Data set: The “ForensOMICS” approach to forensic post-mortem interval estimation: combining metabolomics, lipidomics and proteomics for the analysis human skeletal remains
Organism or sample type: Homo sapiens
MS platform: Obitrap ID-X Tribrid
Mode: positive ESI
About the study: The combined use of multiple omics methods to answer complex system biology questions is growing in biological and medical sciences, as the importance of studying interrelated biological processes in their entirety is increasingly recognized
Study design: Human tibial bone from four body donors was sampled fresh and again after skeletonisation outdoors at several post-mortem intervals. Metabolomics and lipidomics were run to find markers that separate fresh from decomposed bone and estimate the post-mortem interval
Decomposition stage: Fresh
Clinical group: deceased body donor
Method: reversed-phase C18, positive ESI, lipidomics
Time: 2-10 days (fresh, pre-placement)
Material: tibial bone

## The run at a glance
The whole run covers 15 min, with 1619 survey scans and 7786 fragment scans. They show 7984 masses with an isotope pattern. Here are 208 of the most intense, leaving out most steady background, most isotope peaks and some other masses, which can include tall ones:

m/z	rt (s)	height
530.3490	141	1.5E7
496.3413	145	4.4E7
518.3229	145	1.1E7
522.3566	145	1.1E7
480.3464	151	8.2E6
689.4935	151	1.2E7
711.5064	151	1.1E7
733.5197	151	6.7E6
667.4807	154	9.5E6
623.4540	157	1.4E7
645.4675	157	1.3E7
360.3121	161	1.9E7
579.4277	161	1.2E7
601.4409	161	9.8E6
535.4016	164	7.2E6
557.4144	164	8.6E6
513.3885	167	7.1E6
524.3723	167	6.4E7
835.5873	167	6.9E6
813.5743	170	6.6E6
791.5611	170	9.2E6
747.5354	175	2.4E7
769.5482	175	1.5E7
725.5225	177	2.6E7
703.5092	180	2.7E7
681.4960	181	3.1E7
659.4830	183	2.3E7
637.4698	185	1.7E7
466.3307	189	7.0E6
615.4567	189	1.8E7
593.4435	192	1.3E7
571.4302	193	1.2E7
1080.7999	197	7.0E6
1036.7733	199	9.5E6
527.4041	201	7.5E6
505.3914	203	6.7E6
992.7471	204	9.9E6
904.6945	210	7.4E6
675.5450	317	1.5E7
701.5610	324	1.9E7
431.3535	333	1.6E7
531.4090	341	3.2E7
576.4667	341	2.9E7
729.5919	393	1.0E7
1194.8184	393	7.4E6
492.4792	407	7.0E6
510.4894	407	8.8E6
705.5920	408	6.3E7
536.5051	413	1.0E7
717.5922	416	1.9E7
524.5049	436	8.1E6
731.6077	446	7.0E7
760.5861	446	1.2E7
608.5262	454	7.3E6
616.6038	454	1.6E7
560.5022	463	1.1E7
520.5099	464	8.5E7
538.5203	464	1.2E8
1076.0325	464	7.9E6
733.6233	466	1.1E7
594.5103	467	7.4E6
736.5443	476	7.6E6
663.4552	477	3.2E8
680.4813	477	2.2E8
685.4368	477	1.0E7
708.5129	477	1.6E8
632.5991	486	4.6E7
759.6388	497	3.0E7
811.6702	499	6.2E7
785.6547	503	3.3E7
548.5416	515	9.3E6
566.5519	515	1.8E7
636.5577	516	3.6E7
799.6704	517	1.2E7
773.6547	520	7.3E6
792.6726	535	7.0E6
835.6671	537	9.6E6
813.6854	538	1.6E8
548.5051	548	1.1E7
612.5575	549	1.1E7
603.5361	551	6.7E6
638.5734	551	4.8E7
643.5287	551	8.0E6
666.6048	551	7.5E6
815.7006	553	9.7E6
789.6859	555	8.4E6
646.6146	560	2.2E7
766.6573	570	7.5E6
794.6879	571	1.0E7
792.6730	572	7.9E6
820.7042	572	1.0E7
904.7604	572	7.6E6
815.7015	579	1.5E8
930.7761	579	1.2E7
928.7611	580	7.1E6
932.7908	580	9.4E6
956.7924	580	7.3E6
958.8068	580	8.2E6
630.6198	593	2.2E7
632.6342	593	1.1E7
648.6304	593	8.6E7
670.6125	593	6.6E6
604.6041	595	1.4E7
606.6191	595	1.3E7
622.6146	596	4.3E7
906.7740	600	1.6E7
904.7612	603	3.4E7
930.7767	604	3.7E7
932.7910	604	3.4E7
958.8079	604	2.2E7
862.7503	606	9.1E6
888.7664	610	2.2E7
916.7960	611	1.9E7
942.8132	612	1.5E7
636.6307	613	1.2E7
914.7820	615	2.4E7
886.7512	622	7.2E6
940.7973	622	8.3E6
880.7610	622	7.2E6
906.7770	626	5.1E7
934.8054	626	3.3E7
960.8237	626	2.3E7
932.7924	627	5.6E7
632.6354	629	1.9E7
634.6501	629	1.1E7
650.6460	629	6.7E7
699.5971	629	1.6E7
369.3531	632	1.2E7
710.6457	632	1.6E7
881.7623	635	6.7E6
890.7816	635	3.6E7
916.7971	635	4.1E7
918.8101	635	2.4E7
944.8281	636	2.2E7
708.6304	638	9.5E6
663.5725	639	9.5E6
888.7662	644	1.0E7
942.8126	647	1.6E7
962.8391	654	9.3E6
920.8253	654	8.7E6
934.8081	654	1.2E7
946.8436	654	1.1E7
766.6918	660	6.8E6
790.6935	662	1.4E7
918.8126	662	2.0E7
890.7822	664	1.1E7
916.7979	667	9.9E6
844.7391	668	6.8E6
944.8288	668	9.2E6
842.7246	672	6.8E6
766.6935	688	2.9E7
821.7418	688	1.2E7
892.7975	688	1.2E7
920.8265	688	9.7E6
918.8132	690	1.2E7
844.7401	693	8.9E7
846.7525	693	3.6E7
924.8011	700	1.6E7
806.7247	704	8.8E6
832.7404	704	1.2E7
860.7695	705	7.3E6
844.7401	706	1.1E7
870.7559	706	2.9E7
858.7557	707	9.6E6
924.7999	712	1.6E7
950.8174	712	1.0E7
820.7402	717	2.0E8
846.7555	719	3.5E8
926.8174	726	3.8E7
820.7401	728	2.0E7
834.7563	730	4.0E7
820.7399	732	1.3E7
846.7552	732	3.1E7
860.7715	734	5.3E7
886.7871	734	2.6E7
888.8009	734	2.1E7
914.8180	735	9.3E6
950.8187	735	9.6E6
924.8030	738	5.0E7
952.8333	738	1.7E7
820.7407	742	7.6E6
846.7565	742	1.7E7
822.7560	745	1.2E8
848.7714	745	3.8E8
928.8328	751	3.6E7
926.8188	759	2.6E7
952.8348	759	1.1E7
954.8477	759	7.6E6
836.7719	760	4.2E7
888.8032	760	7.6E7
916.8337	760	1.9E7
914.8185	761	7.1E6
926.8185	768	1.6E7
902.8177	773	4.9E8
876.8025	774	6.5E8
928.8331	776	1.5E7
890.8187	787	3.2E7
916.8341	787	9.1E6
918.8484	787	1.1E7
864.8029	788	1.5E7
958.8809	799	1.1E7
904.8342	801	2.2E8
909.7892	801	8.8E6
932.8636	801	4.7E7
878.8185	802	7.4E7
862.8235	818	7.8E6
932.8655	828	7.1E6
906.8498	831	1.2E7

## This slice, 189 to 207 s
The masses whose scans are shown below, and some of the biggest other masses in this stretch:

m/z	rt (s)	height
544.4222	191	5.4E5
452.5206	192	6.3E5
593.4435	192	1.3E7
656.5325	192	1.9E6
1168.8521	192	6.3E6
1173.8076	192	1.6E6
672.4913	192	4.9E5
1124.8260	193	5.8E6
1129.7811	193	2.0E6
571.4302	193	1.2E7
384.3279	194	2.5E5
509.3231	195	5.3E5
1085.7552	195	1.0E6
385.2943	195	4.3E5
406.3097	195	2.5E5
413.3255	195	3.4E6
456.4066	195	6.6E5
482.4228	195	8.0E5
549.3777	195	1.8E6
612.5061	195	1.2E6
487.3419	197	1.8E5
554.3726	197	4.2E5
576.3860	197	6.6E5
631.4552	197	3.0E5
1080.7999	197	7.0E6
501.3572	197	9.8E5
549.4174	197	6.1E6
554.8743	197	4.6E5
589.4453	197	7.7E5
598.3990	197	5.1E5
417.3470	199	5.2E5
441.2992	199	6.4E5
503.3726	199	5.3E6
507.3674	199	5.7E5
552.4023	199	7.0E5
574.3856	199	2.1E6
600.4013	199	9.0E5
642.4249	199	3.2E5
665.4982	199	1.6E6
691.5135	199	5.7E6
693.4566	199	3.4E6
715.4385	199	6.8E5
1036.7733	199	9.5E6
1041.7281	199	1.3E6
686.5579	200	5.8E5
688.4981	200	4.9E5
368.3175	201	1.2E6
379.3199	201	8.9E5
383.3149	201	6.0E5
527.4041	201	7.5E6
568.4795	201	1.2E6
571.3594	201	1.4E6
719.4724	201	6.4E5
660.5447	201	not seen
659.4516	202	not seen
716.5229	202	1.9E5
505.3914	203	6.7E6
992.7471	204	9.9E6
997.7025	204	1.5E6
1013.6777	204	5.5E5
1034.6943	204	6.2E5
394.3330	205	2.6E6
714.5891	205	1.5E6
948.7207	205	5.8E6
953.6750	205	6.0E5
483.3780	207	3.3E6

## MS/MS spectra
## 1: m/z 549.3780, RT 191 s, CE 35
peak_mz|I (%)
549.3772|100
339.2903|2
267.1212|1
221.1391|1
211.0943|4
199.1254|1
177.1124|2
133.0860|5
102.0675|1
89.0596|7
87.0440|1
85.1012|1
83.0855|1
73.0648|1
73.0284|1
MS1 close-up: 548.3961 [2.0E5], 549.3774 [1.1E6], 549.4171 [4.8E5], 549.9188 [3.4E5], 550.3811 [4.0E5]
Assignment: Best ion formula, uncertain: C30H54NaO7+.

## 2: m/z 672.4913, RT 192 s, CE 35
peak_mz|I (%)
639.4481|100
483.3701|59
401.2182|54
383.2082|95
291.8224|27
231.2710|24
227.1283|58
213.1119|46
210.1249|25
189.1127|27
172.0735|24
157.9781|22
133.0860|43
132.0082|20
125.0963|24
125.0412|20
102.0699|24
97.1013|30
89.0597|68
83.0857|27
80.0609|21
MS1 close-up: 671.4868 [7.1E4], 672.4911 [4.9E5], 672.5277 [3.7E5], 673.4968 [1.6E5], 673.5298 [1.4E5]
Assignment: Best ion formula, uncertain: C33H70NO12+. The call may need more than this one scan.

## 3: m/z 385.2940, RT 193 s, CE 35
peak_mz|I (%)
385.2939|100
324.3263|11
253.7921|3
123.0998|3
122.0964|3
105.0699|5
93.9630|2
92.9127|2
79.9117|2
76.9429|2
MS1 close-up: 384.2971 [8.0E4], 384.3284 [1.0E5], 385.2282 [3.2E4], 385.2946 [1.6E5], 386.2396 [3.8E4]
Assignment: By mass alone: 122.0964 C8H12N+, 105.0699 C8H9+. Formula: undetermined. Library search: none.

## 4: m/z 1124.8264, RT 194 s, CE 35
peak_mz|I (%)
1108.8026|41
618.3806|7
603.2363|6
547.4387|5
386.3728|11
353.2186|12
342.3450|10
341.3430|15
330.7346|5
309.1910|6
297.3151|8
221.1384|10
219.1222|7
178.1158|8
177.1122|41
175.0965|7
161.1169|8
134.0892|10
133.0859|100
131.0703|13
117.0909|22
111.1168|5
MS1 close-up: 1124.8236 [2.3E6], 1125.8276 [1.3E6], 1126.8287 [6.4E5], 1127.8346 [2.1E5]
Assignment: [M+NH4]+ of C56H114O20; a weak lead is CCCCCCCCCCCCCCCCCCOCCOCCOCCOCCOCCOCCOCCOCCOCCOCCOCCOCCOCCOCCOCCOCCOCCOCCOCCO or something close to it. Estimated probability 0.52.
Ranked candidates for C56H114O20 [M+NH4]+:
- CCCCCCCCCCCCCCCCCCOCCOCCOCCOCCOCCOCCOCCOCCOCCOCCOCCOCCOCCOCCOCCOCCOCCOCCOCCO: 0.46
- none of these: 0.54

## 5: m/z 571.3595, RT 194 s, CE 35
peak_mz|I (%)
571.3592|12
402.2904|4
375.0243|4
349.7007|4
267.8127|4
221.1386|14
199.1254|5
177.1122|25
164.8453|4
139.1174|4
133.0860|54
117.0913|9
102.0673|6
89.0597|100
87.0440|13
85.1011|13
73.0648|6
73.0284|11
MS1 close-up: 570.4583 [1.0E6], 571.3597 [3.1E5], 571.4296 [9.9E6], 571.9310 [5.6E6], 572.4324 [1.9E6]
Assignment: By mass alone: 117.0913 C6H13O2+, 89.0597 C4H9O2+, 87.0440 C4H7O2+, 85.1011 C6H13+, 73.0284 C3H5O2+. Tentative formulas, best first: C32H52NaO7+, score 0.10. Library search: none. The spectrum may be mixed.

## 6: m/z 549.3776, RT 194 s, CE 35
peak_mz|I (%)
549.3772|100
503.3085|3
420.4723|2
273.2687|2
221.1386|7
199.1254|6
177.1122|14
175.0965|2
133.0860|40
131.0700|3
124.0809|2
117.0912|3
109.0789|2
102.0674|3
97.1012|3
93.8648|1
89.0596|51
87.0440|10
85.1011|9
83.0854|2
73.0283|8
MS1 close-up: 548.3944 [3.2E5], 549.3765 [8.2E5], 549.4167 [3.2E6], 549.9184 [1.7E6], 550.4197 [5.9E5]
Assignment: Best ion formula, uncertain: C30H54NaO7+. The spectrum may be mixed.

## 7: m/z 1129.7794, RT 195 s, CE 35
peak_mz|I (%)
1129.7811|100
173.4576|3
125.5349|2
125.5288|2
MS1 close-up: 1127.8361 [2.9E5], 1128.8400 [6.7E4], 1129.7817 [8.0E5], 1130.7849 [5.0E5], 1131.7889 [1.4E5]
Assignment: Appears at about the same time as scan 4, and together they fit one molecule, C56H114O20, as [M+NH4]+ there and [M+Na]+ here. So this ion is probably C56H114NaO20+.

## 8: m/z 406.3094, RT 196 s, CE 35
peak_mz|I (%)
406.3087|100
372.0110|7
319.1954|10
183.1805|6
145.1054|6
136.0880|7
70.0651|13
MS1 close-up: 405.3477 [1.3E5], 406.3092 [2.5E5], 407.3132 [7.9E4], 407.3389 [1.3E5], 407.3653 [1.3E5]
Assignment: Composition C26H41NNaO+; not identified further. This ion alone may not settle the call.

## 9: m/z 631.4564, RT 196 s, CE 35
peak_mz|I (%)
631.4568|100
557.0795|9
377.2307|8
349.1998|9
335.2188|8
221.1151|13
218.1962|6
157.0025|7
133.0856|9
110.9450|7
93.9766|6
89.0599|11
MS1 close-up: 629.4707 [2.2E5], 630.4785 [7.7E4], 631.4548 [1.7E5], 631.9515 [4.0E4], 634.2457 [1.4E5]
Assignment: C36H64NaO7+; most likely C36H64O7 as [M+Na]+. No structure assigned. A better scan would help confirm this. Estimated probability 0.83.
Ranked candidates for C36H64O7 [M+Na]+:
- CCCCCCC(O)CC=CCCCCCCCC(=O)OOC(=O)C(=O)CCCCCCC=CCC(O)CCCCCC: 0.08
- CCCCCCCCC1OC1CCCCCCCC(=O)OOC(=O)CCCCCCCC1OC1CC1OC1CCCCC (in silico): 0.05
- none of these: 0.87

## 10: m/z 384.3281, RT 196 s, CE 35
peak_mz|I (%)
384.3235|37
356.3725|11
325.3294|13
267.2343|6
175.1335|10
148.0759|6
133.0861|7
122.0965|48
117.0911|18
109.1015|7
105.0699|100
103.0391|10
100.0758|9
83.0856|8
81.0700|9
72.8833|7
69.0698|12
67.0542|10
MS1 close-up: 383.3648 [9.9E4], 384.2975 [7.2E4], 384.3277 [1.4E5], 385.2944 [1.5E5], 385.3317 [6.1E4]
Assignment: A weak lead: FA 18:2 amide of phenethylamine, C26H41NO, [M+H]+. Estimated probability 0.66.

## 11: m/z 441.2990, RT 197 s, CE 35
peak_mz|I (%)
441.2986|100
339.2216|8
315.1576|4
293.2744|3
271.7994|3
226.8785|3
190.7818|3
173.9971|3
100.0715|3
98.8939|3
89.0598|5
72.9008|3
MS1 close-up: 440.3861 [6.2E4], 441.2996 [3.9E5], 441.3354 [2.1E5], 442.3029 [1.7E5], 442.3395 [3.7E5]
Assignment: Composition C26H42NaO4+; not identified further. This ion alone may not settle the call.

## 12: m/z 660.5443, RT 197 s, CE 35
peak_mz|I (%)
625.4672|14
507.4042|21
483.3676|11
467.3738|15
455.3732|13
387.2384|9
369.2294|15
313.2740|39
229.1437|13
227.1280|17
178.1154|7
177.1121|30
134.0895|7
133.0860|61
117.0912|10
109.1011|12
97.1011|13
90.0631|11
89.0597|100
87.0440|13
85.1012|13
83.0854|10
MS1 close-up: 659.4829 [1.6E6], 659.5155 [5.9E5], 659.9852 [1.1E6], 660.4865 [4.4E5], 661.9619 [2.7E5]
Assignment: Best ion formula, uncertain: C37H74NO8+. Estimated probability 0.69.

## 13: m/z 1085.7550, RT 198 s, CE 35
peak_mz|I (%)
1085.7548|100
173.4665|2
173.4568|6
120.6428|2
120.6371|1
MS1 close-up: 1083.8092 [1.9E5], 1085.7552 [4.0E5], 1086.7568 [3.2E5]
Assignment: Best ion formula, uncertain: C54H110NaO19+. This ion alone may not settle the call.

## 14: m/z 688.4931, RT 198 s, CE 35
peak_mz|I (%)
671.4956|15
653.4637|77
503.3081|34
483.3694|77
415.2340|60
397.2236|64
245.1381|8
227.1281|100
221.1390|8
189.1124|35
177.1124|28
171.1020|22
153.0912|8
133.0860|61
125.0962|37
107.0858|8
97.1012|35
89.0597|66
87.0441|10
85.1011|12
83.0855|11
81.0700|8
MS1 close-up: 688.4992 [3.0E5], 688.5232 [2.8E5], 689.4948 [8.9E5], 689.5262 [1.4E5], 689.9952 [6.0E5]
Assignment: By mass alone: 171.1020 C9H15O3+, 125.0962 C8H13O+, 97.1012 C7H13+, 89.0597 C4H9O2+, 85.1011 C6H13+. Formula: undetermined. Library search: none.

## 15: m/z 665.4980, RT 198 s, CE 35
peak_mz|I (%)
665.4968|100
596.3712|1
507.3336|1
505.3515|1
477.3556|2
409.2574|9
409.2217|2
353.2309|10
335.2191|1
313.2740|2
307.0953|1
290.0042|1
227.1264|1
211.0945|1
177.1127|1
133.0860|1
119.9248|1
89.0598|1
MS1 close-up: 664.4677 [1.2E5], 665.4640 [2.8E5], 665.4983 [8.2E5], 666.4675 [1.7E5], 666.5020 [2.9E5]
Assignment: C37H70NaO8+; most likely C37H70O8 as [M+Na]+. No structure assigned. Estimated probability 0.83.

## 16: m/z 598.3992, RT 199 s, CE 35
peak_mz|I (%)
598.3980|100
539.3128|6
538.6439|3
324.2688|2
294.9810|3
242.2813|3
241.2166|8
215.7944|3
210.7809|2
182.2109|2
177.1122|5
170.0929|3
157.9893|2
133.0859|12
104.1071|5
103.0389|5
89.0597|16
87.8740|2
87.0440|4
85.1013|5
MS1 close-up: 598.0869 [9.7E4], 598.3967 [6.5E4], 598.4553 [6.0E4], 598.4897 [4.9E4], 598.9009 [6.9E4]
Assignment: By mass alone: 104.1071 C5H14NO+, 103.0389 C4H7O3+, 89.0597 C4H9O2+, 87.0440 C4H7O2+, 85.1013 C6H13+. Formula: undetermined. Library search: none. The spectrum may be mixed.

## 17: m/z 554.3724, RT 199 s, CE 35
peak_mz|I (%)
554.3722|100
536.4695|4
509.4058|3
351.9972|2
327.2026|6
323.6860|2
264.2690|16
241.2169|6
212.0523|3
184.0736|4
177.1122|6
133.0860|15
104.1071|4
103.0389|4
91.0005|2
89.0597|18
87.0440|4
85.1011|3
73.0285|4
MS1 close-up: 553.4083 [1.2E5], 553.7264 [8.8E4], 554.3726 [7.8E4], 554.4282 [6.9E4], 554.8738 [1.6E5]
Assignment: By mass alone: 104.1071 C5H14NO+, 103.0389 C4H7O3+, 89.0597 C4H9O2+, 87.0440 C4H7O2+, 73.0285 C3H5O2+. Formula: undetermined. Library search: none. The spectrum may be mixed.

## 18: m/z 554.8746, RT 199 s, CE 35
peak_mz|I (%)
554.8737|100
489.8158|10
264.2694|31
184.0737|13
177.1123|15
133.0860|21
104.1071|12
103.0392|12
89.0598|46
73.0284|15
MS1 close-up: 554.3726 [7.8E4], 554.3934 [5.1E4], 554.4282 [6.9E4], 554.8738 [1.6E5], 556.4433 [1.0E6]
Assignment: By mass alone: 104.1071 C5H14NO+, 103.0392 C4H7O3+, 89.0598 C4H9O2+, 73.0284 C3H5O2+. Formula: undetermined. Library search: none. The spectrum may be mixed.

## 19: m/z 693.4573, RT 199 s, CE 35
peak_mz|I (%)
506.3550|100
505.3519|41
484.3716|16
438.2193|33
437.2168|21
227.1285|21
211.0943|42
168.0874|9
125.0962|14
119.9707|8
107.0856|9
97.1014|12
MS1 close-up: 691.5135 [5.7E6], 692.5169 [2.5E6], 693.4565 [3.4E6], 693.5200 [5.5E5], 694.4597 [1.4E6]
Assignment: Best ion formula, uncertain: C37H66NaO10+.

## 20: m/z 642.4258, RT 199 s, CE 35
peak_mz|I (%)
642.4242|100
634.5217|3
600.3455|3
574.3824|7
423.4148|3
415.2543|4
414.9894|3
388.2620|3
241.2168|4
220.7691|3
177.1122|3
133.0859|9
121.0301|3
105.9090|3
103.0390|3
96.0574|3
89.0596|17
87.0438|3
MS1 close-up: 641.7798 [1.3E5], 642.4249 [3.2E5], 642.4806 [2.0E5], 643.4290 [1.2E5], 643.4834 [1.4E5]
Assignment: By mass alone: 103.0390 C4H7O3+, 89.0596 C4H9O2+, 87.0438 C4H7O2+. Formula: undetermined. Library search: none. The spectrum may be mixed.

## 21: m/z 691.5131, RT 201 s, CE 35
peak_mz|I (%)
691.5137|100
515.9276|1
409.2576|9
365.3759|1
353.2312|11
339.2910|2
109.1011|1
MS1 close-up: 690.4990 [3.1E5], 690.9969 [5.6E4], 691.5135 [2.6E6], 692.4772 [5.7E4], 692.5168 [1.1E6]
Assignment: C39H72NaO8+; most likely C39H72O8 as [M+Na]+. No structure assigned. Estimated probability 0.95.

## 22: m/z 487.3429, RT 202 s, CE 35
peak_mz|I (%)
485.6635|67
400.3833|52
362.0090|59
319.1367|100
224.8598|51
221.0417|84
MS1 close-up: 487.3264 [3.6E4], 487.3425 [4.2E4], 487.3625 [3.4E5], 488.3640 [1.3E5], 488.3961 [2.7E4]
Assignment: Best ion formula, uncertain: C30H47O5+. A better scan would help confirm this. The spectrum may be mixed.

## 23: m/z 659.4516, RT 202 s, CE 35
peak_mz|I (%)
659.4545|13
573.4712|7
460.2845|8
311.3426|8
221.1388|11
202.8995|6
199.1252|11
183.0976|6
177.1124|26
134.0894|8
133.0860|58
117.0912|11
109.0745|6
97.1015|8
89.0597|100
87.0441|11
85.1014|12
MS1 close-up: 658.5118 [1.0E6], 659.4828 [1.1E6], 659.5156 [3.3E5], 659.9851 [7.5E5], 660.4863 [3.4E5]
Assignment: By mass alone: 117.0912 C6H13O2+, 97.1015 C7H13+, 89.0597 C4H9O2+, 87.0441 C4H7O2+, 85.1014 C6H13+. Tentative formulas, best first: C31H69N2O8P2+, score 0.12. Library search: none.

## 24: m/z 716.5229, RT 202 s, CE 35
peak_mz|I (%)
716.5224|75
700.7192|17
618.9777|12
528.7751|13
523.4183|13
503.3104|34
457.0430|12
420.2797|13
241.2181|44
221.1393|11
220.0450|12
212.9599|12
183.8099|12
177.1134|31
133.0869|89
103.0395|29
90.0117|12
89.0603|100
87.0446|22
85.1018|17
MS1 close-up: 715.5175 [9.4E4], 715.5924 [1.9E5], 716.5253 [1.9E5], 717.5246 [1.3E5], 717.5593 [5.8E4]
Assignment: Best ion formula, uncertain: C39H75NO8P+. The call may need more than this one scan. Estimated probability 0.69.

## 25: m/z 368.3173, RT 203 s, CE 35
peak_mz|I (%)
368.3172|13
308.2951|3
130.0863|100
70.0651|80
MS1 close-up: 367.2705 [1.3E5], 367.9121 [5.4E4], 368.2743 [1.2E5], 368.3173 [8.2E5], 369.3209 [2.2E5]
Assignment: [M+H]+ of C22H41NO3; a weak lead is methyl (2S)-1-hexadecanoylpyrrolidine-2-carboxylate, CCCCCCCCCCCCCCCC(=O)N1CCCC1C(=O)OC or something close to it. Estimated probability 0.51.
Ranked candidates for C22H41NO3 [M+H]+:
- methyl (2S)-1-hexadecanoylpyrrolidine-2-carboxylate, CCCCCCCCCCCCCCCC(=O)N1CCCC1C(=O)OC: 0.42
- none of these: 0.58

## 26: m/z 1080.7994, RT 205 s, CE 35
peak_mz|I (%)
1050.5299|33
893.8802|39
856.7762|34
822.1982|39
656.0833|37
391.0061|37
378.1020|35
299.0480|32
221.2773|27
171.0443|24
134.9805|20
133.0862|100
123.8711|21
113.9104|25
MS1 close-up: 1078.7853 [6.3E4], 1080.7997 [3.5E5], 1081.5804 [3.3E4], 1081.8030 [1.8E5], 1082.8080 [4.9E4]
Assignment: Best ion formula, uncertain: C54H114NO19+. A better scan would help confirm this.

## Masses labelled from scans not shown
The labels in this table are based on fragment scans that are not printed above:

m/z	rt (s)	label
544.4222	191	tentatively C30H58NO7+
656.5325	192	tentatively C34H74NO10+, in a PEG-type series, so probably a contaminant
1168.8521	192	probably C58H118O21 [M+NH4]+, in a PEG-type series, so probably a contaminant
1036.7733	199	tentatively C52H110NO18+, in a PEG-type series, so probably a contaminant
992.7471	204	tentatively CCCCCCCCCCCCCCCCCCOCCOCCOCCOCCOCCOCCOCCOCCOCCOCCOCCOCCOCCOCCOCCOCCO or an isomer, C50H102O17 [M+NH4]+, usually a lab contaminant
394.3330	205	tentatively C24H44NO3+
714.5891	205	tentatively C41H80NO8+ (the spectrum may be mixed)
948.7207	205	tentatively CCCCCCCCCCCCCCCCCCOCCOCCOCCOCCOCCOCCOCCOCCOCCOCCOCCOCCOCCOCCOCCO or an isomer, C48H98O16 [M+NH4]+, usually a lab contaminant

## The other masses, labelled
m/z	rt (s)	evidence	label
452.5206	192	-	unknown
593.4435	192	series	likely a PEG-type polymer or detergent, one of a series with steps of C2H4O
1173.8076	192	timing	probably [M+Na]+ of the molecule that gives 1168.8521 (C58H118O21), in a PEG-type series, so probably a contaminant
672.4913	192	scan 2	tentatively C33H70NO12+
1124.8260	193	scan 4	tentatively CCCCCCCCCCCCCCCCCCOCCOCCOCCOCCOCCOCCOCCOCCOCCOCCOCCOCCOCCOCCOCCOCCOCCOCCOCCO or an isomer, C56H114O20 [M+NH4]+, usually a lab contaminant
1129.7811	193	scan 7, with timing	probably [M+Na]+ of the molecule that gives 1124.8260 (C56H114O20), usually a lab contaminant
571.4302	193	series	likely a PEG-type polymer or detergent, one of a series with steps of C2H4O
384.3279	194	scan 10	tentatively FA 18:2 amide of phenethylamine, C26H41NO [M+H]+
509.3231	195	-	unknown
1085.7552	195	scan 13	tentatively C54H110NaO19+
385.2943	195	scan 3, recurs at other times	unknown (perhaps background, or a peak's tail)
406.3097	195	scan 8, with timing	probably [M+Na]+ of the molecule that gives 384.3279 (tentatively FA 18:2 amide of phenethylamine)
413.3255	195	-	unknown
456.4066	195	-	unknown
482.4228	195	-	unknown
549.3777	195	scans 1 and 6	tentatively C30H54NaO7+
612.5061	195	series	likely a PEG-type polymer or detergent, one of a series with steps of C2H4O
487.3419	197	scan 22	tentatively C30H47O5+ (the spectrum may be mixed)
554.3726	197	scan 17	unknown
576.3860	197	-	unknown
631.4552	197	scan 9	probably C36H64O7 [M+Na]+
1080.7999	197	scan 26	tentatively C54H114NO19+, in a PEG-type series, so probably a contaminant
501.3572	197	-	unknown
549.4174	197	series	likely a PEG-type polymer or detergent, one of a series with steps of C2H4O
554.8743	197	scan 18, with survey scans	probably an isotope peak of 554.3726
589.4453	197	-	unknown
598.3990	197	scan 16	unknown
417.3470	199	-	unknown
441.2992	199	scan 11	probably C26H42NaO4+
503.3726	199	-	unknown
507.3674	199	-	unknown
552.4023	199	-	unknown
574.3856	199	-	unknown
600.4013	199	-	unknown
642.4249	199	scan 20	unknown
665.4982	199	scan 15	probably C37H70O8 [M+Na]+
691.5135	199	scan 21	probably C39H72O8 [M+Na]+
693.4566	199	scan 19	tentatively C37H66NaO10+
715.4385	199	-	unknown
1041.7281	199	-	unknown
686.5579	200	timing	probably [M+NH4]+ of the molecule that gives 691.5135 (C39H72O8)
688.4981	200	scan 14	unknown
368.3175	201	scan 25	tentatively methyl (2S)-1-hexadecanoylpyrrolidine-2-carboxylate or an isomer, C22H41NO3 [M+H]+
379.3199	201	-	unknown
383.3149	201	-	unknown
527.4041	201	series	likely a PEG-type polymer or detergent, one of a series with steps of C2H4O
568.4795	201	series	likely a PEG-type polymer or detergent, one of a series with steps of C2H4O
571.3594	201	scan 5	unknown
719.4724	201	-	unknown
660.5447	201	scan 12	tentatively C37H74NO8+ (not in the survey scan, so doubtful)
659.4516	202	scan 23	unknown
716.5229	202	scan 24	tentatively C39H75NO8P+
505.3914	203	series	likely a PEG-type polymer or detergent, one of a series with steps of C2H4O
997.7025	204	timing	probably [M+Na]+ of the molecule that gives 992.7471 (C50H102O17), usually a lab contaminant
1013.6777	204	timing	probably [M+K]+ of the molecule that gives 992.7471 (C50H102O17), usually a lab contaminant
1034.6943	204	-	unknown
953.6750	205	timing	probably [M+Na]+ of the molecule that gives 948.7207 (C48H98O16), usually a lab contaminant
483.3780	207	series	likely a PEG-type polymer or detergent, one of a series with steps of C2H4O

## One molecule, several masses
- At 192 s, 2 masses probably come from one molecule, C58H118O21, in a PEG-type series, so probably a contaminant: 1168.8521 [M+NH4]+ and 1173.8076 [M+Na]+.
- At 193 s, 2 masses probably come from one molecule, tentatively CCCCCCCCCCCCCCCCCCOCCOCCOCCOCCOCCOCCOCCOCCOCCOCCOCCOCCOCCOCCOCCOCCOCCOCCOCCO or an isomer (C56H114O20), usually a lab contaminant: 1124.8260 [M+NH4]+ and 1129.7811 [M+Na]+.
- At 194 s, 2 masses probably come from one molecule, tentatively FA 18:2 amide of phenethylamine (C26H41NO): 384.3279 [M+H]+ and 406.3097 [M+Na]+.
- At 199 s, 2 masses probably come from one molecule, C39H72O8: 691.5135 [M+Na]+ and 686.5579 [M+NH4]+.
- At 204 s, 3 masses probably come from one molecule, tentatively CCCCCCCCCCCCCCCCCCOCCOCCOCCOCCOCCOCCOCCOCCOCCOCCOCCOCCOCCOCCOCCOCCO or an isomer (C50H102O17), usually a lab contaminant: 992.7471 [M+NH4]+, 997.7025 [M+Na]+ and 1013.6777 [M+K]+.
- At 205 s, 2 masses probably come from one molecule, tentatively CCCCCCCCCCCCCCCCCCOCCOCCOCCOCCOCCOCCOCCOCCOCCOCCOCCOCCOCCOCCOCCO or an isomer (C48H98O16), usually a lab contaminant: 948.7207 [M+NH4]+ and 953.6750 [M+Na]+.